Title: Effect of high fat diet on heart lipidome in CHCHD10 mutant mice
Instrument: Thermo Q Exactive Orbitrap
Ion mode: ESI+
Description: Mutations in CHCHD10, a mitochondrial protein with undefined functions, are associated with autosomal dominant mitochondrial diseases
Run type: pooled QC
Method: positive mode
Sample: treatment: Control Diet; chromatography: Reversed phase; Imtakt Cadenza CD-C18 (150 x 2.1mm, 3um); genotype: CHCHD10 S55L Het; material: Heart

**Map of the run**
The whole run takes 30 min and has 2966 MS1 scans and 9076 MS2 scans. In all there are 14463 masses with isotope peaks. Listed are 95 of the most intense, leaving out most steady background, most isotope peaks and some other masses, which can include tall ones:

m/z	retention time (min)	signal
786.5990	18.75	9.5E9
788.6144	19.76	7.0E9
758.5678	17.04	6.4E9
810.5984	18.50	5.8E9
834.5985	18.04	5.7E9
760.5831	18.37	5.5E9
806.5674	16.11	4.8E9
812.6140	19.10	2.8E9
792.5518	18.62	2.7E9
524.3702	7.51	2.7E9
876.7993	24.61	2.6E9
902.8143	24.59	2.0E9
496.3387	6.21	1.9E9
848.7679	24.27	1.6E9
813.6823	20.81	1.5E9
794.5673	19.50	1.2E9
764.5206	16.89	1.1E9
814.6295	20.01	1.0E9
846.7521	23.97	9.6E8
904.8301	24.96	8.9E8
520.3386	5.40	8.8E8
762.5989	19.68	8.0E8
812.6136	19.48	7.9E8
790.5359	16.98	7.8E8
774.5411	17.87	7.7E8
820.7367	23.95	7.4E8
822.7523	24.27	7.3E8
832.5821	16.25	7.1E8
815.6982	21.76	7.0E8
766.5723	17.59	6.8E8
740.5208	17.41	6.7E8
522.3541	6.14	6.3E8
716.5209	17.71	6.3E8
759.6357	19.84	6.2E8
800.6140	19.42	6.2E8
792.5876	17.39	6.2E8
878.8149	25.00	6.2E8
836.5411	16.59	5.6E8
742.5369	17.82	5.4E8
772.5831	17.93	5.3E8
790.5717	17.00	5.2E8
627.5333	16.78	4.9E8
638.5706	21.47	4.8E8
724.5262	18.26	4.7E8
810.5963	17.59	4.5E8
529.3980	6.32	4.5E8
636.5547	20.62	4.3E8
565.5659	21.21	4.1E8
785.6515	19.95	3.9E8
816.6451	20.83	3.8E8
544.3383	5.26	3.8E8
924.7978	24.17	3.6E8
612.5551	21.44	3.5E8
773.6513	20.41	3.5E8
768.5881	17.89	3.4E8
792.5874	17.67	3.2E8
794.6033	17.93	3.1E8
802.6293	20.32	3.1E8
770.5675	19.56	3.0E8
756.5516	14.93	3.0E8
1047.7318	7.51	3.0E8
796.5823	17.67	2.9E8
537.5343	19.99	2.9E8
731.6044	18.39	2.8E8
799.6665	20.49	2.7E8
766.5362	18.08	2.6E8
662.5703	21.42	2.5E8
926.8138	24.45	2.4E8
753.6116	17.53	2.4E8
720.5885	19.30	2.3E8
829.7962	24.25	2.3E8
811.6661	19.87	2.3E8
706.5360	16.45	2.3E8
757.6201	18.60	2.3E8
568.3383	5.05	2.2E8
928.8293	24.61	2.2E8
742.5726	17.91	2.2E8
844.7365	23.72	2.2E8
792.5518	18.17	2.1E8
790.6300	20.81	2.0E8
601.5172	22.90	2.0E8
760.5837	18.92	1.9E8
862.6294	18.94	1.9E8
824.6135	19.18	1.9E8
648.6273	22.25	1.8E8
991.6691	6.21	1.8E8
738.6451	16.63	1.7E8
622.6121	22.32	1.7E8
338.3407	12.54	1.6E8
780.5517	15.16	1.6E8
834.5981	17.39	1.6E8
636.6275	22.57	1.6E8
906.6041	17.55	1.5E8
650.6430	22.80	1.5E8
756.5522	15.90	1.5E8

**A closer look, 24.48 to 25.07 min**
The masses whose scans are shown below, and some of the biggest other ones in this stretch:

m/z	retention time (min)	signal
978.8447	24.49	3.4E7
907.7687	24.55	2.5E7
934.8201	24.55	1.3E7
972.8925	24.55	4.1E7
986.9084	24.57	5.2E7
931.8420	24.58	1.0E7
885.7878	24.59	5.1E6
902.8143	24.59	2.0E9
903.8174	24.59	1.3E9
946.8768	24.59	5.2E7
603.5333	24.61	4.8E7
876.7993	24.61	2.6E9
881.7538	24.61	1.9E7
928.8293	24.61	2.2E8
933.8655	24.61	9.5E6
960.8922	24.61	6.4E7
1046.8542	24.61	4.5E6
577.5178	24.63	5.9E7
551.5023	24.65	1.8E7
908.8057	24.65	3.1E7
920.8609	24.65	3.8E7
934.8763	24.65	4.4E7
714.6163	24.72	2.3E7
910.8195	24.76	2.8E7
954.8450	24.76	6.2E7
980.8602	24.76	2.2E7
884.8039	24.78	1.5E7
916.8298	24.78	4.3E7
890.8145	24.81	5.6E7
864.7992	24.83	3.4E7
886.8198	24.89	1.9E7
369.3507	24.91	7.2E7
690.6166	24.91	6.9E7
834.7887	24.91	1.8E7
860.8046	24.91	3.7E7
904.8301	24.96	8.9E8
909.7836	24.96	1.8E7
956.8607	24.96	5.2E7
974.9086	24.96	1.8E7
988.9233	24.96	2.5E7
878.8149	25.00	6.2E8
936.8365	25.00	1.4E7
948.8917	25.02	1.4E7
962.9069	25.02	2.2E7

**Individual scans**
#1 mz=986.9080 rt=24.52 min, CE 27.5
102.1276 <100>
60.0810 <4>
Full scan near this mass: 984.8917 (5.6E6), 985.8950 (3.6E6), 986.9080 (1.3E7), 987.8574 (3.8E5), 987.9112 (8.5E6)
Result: Tentative composition C63H120NO6+. Estimated probability 0.83.

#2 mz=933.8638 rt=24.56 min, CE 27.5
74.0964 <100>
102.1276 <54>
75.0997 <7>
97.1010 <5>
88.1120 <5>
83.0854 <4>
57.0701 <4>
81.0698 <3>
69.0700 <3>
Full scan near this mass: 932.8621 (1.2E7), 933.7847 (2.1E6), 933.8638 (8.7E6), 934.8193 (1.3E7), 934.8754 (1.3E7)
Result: The ion is C59H114NO6+. Estimated probability 0.94. Class: Glycerolipids. What was isolated is the M+1 isotope of that ion.

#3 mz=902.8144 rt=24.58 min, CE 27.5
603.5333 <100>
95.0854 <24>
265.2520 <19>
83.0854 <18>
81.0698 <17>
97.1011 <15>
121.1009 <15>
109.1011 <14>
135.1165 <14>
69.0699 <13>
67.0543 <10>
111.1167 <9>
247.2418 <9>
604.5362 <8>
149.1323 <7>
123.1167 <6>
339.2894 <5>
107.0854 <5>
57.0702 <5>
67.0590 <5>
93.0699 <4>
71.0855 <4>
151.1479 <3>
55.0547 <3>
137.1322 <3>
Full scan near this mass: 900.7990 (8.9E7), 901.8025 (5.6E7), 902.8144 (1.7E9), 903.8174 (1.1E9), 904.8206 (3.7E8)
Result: triacylglycerol; TG 54:3; C57H104O6; [M+NH4]+. Only the total of carbons and double bonds is known.
Fragment ions: m/z 603.5333 C39H71O4+ | m/z 339.2894 C21H39O3+ | m/z 265.2520 C18H33O+ | m/z 247.2418 C18H31+ | m/z 149.1323 C11H17+ | m/z 135.1165 C10H15+ | m/z 123.1167 C9H15+ | m/z 121.1009 C9H13+ | m/z 111.1167 C8H15+ | m/z 109.1011 C8H13+ | m/z 107.0854 C8H11+ | m/z 97.1011 C7H13+ | m/z 95.0854 C7H11+ | m/z 83.0854 C6H11+ | m/z 81.0698 C6H9+ | m/z 69.0699 C5H9+ | m/z 67.0543 C5H7+ | m/z 57.0702 C4H9+

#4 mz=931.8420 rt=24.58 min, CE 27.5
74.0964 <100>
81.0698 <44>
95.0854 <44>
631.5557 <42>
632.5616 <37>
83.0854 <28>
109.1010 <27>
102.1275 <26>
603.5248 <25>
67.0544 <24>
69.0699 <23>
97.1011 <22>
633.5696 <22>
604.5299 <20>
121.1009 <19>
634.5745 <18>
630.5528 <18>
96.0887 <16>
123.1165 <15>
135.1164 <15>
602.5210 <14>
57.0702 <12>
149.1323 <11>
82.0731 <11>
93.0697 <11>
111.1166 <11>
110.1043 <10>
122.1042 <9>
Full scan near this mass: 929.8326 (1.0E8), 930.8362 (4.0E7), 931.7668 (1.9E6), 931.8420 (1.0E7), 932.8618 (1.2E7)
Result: The ion is C58H111N2O6+. This ion alone may not settle the call. Estimated probability 0.98.
Fragment ions: m/z 634.5745 C40H76NO4+ | m/z 633.5696 C40H75NO4+• | m/z 632.5616 C40H74NO4+ | m/z 604.5299 C38H70NO4+ | m/z 149.1323 C11H17+ | m/z 135.1164 C10H15+ | m/z 123.1165 C9H15+ | m/z 121.1009 C9H13+ | m/z 111.1166 C8H15+ | m/z 109.1010 C8H13+ | m/z 102.1275 C6H16N+ | m/z 97.1011 C7H13+ | m/z 95.0854 C7H11+ | m/z 93.0697 C7H9+ | m/z 83.0854 C6H11+ | m/z 81.0698 C6H9+ | m/z 74.0964 C4H12N+ | m/z 69.0699 C5H9+ | m/z 67.0544 C5H7+ | m/z 57.0702 C4H9+

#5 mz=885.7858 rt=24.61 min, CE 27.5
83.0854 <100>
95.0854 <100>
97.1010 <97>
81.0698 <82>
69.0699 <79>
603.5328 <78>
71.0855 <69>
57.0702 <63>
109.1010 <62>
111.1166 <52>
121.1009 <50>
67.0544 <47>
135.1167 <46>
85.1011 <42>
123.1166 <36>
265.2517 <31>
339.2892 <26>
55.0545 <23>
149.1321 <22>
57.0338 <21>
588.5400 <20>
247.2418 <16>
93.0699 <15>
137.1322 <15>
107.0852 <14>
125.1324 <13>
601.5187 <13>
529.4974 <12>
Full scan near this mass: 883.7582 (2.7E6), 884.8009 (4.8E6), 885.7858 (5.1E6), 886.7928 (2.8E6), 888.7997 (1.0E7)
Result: Elutes with scan 3, and together they fit one molecule, C57H104O6, as [M+NH4]+ there and [M+H]+ here. The ion is then C57H105O6+.
Fragment ions: m/z 603.5328 C39H71O4+ | m/z 601.5187 C39H69O4+ | m/z 529.4974 C36H65O2+ | m/z 339.2892 C21H39O3+ | m/z 265.2517 C18H33O+ | m/z 247.2418 C18H31+ | m/z 149.1321 C11H17+ | m/z 137.1322 C10H17+ | m/z 135.1167 C10H15+ | m/z 125.1324 C9H17+ | m/z 123.1166 C9H15+ | m/z 121.1009 C9H13+ | m/z 111.1166 C8H15+ | m/z 109.1010 C8H13+ | m/z 107.0852 C8H11+ | m/z 97.1010 C7H13+ | m/z 95.0854 C7H11+ | m/z 93.0699 C7H9+ | m/z 85.1011 C6H13+ | m/z 83.0854 C6H11+ | m/z 81.0698 C6H9+ | m/z 71.0855 C5H11+ | m/z 69.0699 C5H9+ | m/z 67.0544 C5H7+ | m/z 57.0702 C4H9+ | m/z 57.0338 C3H5O+ | m/z 55.0545 C4H7+

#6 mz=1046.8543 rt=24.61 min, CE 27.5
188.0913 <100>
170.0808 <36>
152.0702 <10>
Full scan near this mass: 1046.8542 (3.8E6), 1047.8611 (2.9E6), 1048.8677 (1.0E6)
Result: Small ions: 170.0808 C8H12NO3+, 152.0702 C8H10NO2+.

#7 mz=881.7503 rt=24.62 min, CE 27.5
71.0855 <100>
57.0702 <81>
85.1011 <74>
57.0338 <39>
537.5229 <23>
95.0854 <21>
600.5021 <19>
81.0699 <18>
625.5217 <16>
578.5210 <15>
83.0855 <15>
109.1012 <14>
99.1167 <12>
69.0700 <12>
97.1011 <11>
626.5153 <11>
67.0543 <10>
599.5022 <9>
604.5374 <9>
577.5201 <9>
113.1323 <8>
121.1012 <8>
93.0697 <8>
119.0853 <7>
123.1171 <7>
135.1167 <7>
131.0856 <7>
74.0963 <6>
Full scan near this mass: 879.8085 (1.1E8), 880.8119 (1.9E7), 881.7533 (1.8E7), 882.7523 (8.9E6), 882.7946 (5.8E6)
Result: Small ions: 135.1167 C10H15+, 131.0856 C10H11+, 123.1171 C9H15+, 121.1012 C9H13+, 119.0853 C9H11+, 113.1323 C8H17+, 109.1012 C8H13+, 99.1167 C7H15+, 97.1011 C7H13+, 95.0854 C7H11+, 93.0697 C7H9+, 85.1011 C6H13+, 83.0855 C6H11+, 81.0699 C6H9+, 74.0963 C4H12N+, 71.0855 C5H11+, 69.0700 C5H9+, 67.0543 C5H7+, 57.0702 C4H9+, 57.0338 C3H5O+.

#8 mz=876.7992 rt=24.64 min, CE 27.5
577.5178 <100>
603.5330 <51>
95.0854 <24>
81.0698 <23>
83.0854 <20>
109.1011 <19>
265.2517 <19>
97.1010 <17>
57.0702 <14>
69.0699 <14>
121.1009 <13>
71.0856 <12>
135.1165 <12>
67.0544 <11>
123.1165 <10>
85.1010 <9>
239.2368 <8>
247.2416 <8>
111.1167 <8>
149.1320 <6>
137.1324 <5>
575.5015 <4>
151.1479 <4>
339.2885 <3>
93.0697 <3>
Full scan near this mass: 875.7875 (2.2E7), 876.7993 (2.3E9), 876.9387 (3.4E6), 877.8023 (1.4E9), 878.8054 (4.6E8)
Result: Lipid: TG 52:2 (C55H102O6, [M+NH4]+). Only the total of carbons and double bonds is known.
Fragment ions: m/z 603.5330 C39H71O4+ | m/z 577.5178 C37H69O4+ | m/z 575.5015 C37H67O4+ | m/z 265.2517 C18H33O+ | m/z 247.2416 C18H31+ | m/z 239.2368 C16H31O+ | m/z 149.1320 C11H17+ | m/z 137.1324 C10H17+ | m/z 135.1165 C10H15+ | m/z 123.1165 C9H15+ | m/z 121.1009 C9H13+ | m/z 111.1167 C8H15+ | m/z 109.1011 C8H13+ | m/z 97.1010 C7H13+ | m/z 95.0854 C7H11+ | m/z 85.1010 C6H13+ | m/z 83.0854 C6H11+ | m/z 81.0698 C6H9+ | m/z 71.0856 C5H11+ | m/z 69.0699 C5H9+ | m/z 67.0544 C5H7+ | m/z 57.0702 C4H9+

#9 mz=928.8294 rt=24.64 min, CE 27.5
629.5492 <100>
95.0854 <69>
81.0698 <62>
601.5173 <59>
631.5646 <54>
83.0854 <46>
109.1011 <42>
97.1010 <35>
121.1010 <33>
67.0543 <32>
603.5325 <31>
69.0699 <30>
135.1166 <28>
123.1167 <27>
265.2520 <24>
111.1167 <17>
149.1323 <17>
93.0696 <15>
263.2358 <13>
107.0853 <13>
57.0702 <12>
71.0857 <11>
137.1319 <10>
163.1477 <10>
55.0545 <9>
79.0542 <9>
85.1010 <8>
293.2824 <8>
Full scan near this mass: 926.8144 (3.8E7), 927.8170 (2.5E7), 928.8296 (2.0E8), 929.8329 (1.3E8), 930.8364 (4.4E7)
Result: triacylglycerol; TG 56:4; C59H106O6; [M+NH4]+.
Fragment ions: m/z 631.5646 C41H75O4+ | m/z 629.5492 C41H73O4+ | m/z 603.5325 C39H71O4+ | m/z 601.5173 C39H69O4+ | m/z 293.2824 C20H37O+ | m/z 265.2520 C18H33O+ | m/z 263.2358 C18H31O+ | m/z 163.1477 C12H19+ | m/z 149.1323 C11H17+ | m/z 137.1319 C10H17+ | m/z 135.1166 C10H15+ | m/z 123.1167 C9H15+ | m/z 121.1010 C9H13+ | m/z 111.1167 C8H15+ | m/z 109.1011 C8H13+ | m/z 107.0853 C8H11+ | m/z 97.1010 C7H13+ | m/z 95.0854 C7H11+ | m/z 93.0696 C7H9+ | m/z 85.1010 C6H13+ | m/z 83.0854 C6H11+ | m/z 81.0698 C6H9+ | m/z 79.0542 C6H7+ | m/z 71.0857 C5H11+ | m/z 69.0699 C5H9+ | m/z 67.0543 C5H7+ | m/z 57.0702 C4H9+ | m/z 55.0545 C4H7+

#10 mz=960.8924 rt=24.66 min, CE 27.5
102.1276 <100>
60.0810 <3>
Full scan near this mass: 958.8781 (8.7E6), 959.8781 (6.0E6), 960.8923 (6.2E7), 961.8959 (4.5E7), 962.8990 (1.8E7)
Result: Tentative composition C61H118NO6+. Estimated probability 0.81.

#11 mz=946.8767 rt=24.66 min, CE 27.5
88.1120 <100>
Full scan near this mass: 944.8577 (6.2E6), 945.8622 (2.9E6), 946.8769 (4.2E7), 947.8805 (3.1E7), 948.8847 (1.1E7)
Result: Tentative composition C60H116NO6+. Estimated probability 0.89.

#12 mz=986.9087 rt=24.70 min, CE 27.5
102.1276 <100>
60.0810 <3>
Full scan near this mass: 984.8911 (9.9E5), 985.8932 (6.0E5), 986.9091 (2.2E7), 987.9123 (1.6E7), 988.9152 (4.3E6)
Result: Tentative composition C63H120NO6+. Estimated probability 0.83.

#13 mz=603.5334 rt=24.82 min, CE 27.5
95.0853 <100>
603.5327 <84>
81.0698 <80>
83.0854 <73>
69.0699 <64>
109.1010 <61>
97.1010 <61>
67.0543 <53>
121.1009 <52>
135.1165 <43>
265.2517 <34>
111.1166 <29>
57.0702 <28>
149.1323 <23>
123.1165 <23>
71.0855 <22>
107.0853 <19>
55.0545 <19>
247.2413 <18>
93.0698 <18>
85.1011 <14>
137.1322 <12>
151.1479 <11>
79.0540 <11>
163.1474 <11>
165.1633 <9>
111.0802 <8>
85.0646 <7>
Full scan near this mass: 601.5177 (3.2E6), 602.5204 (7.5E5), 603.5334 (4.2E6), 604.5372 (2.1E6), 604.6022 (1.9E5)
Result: The ion is C39H71O4+. Estimated probability 1.00.
Fragment ions: m/z 603.5327 C39H71O4+ precursor | m/z 265.2517 C18H33O+ | m/z 247.2413 C18H31+ | m/z 165.1633 C12H21+ | m/z 163.1474 C12H19+ | m/z 151.1479 C11H19+ | m/z 149.1323 C11H17+ | m/z 137.1322 C10H17+ | m/z 135.1165 C10H15+ | m/z 123.1165 C9H15+ | m/z 121.1009 C9H13+ | m/z 111.1166 C8H15+ | m/z 111.0802 C7H11O+ | m/z 109.1010 C8H13+ | m/z 107.0853 C8H11+ | m/z 97.1010 C7H13+ | m/z 95.0853 C7H11+ | m/z 93.0698 C7H9+ | m/z 85.1011 C6H13+ | m/z 85.0646 C5H9O+ | m/z 83.0854 C6H11+ | m/z 81.0698 C6H9+ | m/z 79.0540 C6H7+ | m/z 71.0855 C5H11+ | m/z 69.0699 C5H9+ | m/z 67.0543 C5H7+ | m/z 57.0702 C4H9+ | m/z 55.0545 C4H7+

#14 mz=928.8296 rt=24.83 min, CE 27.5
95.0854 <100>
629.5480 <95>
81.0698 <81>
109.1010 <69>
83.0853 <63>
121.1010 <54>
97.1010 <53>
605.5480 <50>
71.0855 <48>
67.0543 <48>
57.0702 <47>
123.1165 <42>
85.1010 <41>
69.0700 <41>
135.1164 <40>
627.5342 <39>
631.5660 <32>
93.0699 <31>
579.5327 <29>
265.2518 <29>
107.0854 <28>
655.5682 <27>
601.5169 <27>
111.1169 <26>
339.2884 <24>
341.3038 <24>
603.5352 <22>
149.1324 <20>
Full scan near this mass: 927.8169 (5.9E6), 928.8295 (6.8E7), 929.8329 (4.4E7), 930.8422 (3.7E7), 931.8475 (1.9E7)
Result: Lipid: TG 56:4 (C59H106O6, [M+NH4]+). Sum composition; the individual chains are not resolved.
Fragment ions: m/z 631.5660 C41H75O4+ | m/z 629.5480 C41H73O4+ | m/z 627.5342 C41H71O4+ | m/z 605.5480 C39H73O4+ | m/z 603.5352 C39H71O4+ | m/z 601.5169 C39H69O4+ | m/z 579.5327 C37H71O4+ | m/z 341.3038 C21H41O3+ | m/z 339.2884 C21H39O3+ | m/z 265.2518 C18H33O+ | m/z 149.1324 C11H17+ | m/z 135.1164 C10H15+ | m/z 123.1165 C9H15+ | m/z 121.1010 C9H13+ | m/z 111.1169 C8H15+ | m/z 109.1010 C8H13+ | m/z 107.0854 C8H11+ | m/z 97.1010 C7H13+ | m/z 95.0854 C7H11+ | m/z 93.0699 C7H9+ | m/z 85.1010 C6H13+ | m/z 83.0853 C6H11+ | m/z 81.0698 C6H9+ | m/z 71.0855 C5H11+ | m/z 69.0700 C5H9+ | m/z 67.0543 C5H7+ | m/z 57.0702 C4H9+

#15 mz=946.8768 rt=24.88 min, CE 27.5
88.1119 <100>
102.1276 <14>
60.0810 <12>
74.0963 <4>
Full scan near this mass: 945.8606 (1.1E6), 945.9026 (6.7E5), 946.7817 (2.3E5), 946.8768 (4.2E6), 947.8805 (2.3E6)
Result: Tentative composition C60H116NO6+. Estimated probability 0.83.

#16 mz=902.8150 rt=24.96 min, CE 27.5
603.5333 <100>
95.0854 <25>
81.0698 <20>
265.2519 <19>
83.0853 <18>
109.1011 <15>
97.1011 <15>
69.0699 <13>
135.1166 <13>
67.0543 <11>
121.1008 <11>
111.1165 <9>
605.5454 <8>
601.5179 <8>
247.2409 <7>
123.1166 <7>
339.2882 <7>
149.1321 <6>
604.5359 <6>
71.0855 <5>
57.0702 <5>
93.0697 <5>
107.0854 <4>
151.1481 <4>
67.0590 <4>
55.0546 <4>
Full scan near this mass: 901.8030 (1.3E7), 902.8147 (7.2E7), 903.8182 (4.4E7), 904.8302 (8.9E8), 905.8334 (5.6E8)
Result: Level 3: TG 54:3 | C57H104O6 | [M+NH4]+. Sum composition; the individual chains are not resolved.
Fragment ions: m/z 603.5333 C39H71O4+ | m/z 601.5179 C39H69O4+ | m/z 339.2882 C21H39O3+ | m/z 265.2519 C18H33O+ | m/z 247.2409 C18H31+ | m/z 151.1481 C11H19+ | m/z 149.1321 C11H17+ | m/z 135.1166 C10H15+ | m/z 123.1166 C9H15+ | m/z 121.1008 C9H13+ | m/z 111.1165 C8H15+ | m/z 109.1011 C8H13+ | m/z 107.0854 C8H11+ | m/z 97.1011 C7H13+ | m/z 95.0854 C7H11+ | m/z 93.0697 C7H9+ | m/z 83.0853 C6H11+ | m/z 81.0698 C6H9+ | m/z 71.0855 C5H11+ | m/z 69.0699 C5H9+ | m/z 67.0543 C5H7+ | m/z 57.0702 C4H9+

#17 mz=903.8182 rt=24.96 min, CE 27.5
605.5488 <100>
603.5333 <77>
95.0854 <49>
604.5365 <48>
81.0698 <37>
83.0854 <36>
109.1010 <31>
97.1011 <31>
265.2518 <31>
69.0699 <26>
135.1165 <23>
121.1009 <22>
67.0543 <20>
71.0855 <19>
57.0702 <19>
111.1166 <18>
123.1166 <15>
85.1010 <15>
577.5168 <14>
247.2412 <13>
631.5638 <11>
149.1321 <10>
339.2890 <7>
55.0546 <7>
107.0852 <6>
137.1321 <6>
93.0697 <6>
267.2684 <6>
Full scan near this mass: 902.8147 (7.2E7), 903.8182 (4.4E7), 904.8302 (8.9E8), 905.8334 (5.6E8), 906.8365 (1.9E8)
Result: Tentative composition C57H108NO6+.

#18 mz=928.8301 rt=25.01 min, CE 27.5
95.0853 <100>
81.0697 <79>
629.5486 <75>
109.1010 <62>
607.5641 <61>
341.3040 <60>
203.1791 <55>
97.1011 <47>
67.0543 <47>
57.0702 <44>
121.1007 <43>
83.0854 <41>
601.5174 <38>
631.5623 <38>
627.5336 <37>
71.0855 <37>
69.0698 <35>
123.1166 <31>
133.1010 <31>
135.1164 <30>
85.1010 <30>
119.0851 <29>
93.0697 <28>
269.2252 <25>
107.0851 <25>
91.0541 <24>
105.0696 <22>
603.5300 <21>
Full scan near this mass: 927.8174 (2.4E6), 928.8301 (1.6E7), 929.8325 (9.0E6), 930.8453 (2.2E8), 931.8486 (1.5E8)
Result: [M+NH4]+ of TG 56:4, C59H106O6 (rule-based lipid annotation).
Fragment ions: m/z 629.5486 C41H73O4+ | m/z 627.5336 C41H71O4+ | m/z 607.5641 C39H75O4+ | m/z 601.5174 C39H69O4+ | m/z 341.3040 C21H41O3+ | m/z 269.2252 C20H29+ | m/z 203.1791 C15H23+ | m/z 135.1164 C10H15+ | m/z 133.1010 C10H13+ | m/z 123.1166 C9H15+ | m/z 121.1007 C9H13+ | m/z 119.0851 C9H11+ | m/z 109.1010 C8H13+ | m/z 107.0851 C8H11+ | m/z 105.0696 C8H9+ | m/z 97.1011 C7H13+ | m/z 95.0853 C7H11+ | m/z 93.0697 C7H9+ | m/z 91.0541 C7H7+ | m/z 85.1010 C6H13+ | m/z 83.0854 C6H11+ | m/z 81.0697 C6H9+ | m/z 71.0855 C5H11+ | m/z 69.0698 C5H9+ | m/z 67.0543 C5H7+ | m/z 57.0702 C4H9+

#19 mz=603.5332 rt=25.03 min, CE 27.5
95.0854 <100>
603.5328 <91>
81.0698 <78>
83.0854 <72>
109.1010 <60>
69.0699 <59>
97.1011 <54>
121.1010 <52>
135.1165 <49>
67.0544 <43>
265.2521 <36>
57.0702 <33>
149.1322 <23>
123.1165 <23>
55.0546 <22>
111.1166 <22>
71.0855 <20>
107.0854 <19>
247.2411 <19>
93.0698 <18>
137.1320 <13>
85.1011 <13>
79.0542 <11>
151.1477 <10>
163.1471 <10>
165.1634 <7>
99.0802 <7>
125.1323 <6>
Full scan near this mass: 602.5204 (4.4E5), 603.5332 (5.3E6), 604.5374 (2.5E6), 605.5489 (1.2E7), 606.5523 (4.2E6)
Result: Tentative composition C39H71O4+. Estimated probability 0.81.
Fragment ions: m/z 603.5328 C39H71O4+ precursor | m/z 265.2521 C18H33O+ | m/z 247.2411 C18H31+ | m/z 165.1634 C12H21+ | m/z 163.1471 C12H19+ | m/z 151.1477 C11H19+ | m/z 149.1322 C11H17+ | m/z 137.1320 C10H17+ | m/z 135.1165 C10H15+ | m/z 125.1323 C9H17+ | m/z 123.1165 C9H15+ | m/z 121.1010 C9H13+ | m/z 111.1166 C8H15+ | m/z 109.1010 C8H13+ | m/z 107.0854 C8H11+ | m/z 99.0802 C6H11O+ | m/z 97.1011 C7H13+ | m/z 95.0854 C7H11+ | m/z 93.0698 C7H9+ | m/z 85.1011 C6H13+ | m/z 83.0854 C6H11+ | m/z 81.0698 C6H9+ | m/z 79.0542 C6H7+ | m/z 71.0855 C5H11+ | m/z 69.0699 C5H9+ | m/z 67.0544 C5H7+ | m/z 57.0702 C4H9+ | m/z 55.0546 C4H7+

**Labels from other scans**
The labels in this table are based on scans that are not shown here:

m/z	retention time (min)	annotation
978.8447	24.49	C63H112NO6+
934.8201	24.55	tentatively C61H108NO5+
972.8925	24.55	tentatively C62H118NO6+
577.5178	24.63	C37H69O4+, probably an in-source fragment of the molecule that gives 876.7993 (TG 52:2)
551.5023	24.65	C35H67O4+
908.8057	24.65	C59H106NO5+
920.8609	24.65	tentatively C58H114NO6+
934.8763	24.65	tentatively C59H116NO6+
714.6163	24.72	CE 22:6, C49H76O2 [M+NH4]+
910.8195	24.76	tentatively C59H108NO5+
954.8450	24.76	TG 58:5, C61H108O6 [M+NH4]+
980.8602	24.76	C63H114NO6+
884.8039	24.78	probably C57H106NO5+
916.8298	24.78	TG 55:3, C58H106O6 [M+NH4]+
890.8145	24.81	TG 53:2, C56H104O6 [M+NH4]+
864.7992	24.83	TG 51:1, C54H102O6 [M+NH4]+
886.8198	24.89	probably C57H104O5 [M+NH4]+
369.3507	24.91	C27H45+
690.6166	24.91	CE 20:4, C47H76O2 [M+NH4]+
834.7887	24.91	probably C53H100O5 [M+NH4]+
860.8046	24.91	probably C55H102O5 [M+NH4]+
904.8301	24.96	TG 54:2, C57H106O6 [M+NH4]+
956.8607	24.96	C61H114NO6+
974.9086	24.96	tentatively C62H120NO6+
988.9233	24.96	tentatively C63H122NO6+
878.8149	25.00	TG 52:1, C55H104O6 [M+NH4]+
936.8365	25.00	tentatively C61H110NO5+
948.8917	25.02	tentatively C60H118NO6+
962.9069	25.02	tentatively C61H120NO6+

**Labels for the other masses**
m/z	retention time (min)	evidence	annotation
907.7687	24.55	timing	probably [M+Na]+ of the molecule that gives 902.8143 (TG 54:3)
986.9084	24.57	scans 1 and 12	tentatively C63H120NO6+
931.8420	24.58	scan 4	probably C58H111N2O6+
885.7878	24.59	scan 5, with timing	probably [M+H]+ of the molecule that gives 902.8143 (TG 54:3)
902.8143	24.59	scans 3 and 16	TG 54:3, C57H104O6 [M+NH4]+
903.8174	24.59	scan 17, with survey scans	probably an isotope peak of 902.8143
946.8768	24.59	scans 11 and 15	tentatively C60H116NO6+
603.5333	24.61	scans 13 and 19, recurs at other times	C39H71O4+ (perhaps background, or a peak's tail)
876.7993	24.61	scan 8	TG 52:2, C55H102O6 [M+NH4]+
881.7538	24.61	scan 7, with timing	probably [M+Na]+ of the molecule that gives 876.7993 (TG 52:2)
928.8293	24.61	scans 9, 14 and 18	TG 56:4, C59H106O6 [M+NH4]+
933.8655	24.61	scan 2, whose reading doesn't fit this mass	not assigned
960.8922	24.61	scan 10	tentatively C61H118NO6+
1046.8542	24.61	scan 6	not assigned
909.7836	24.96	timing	probably [M+Na]+ of the molecule that gives 904.8301 (TG 54:2)

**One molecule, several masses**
- At 24.59 min, 3 masses probably come from one molecule, TG 54:3 (C57H104O6): 902.8143 [M+NH4]+, 885.7878 [M+H]+ and 907.7687 [M+Na]+.
- At 24.61 min, 3 masses probably come from one molecule, TG 52:2 (C55H102O6): 876.7993 [M+NH4]+, 881.7538 [M+Na]+ and 577.5178 fragment.
- At 24.96 min, 2 masses probably come from one molecule, TG 54:2 (C57H106O6): 904.8301 [M+NH4]+ and 909.7836 [M+Na]+.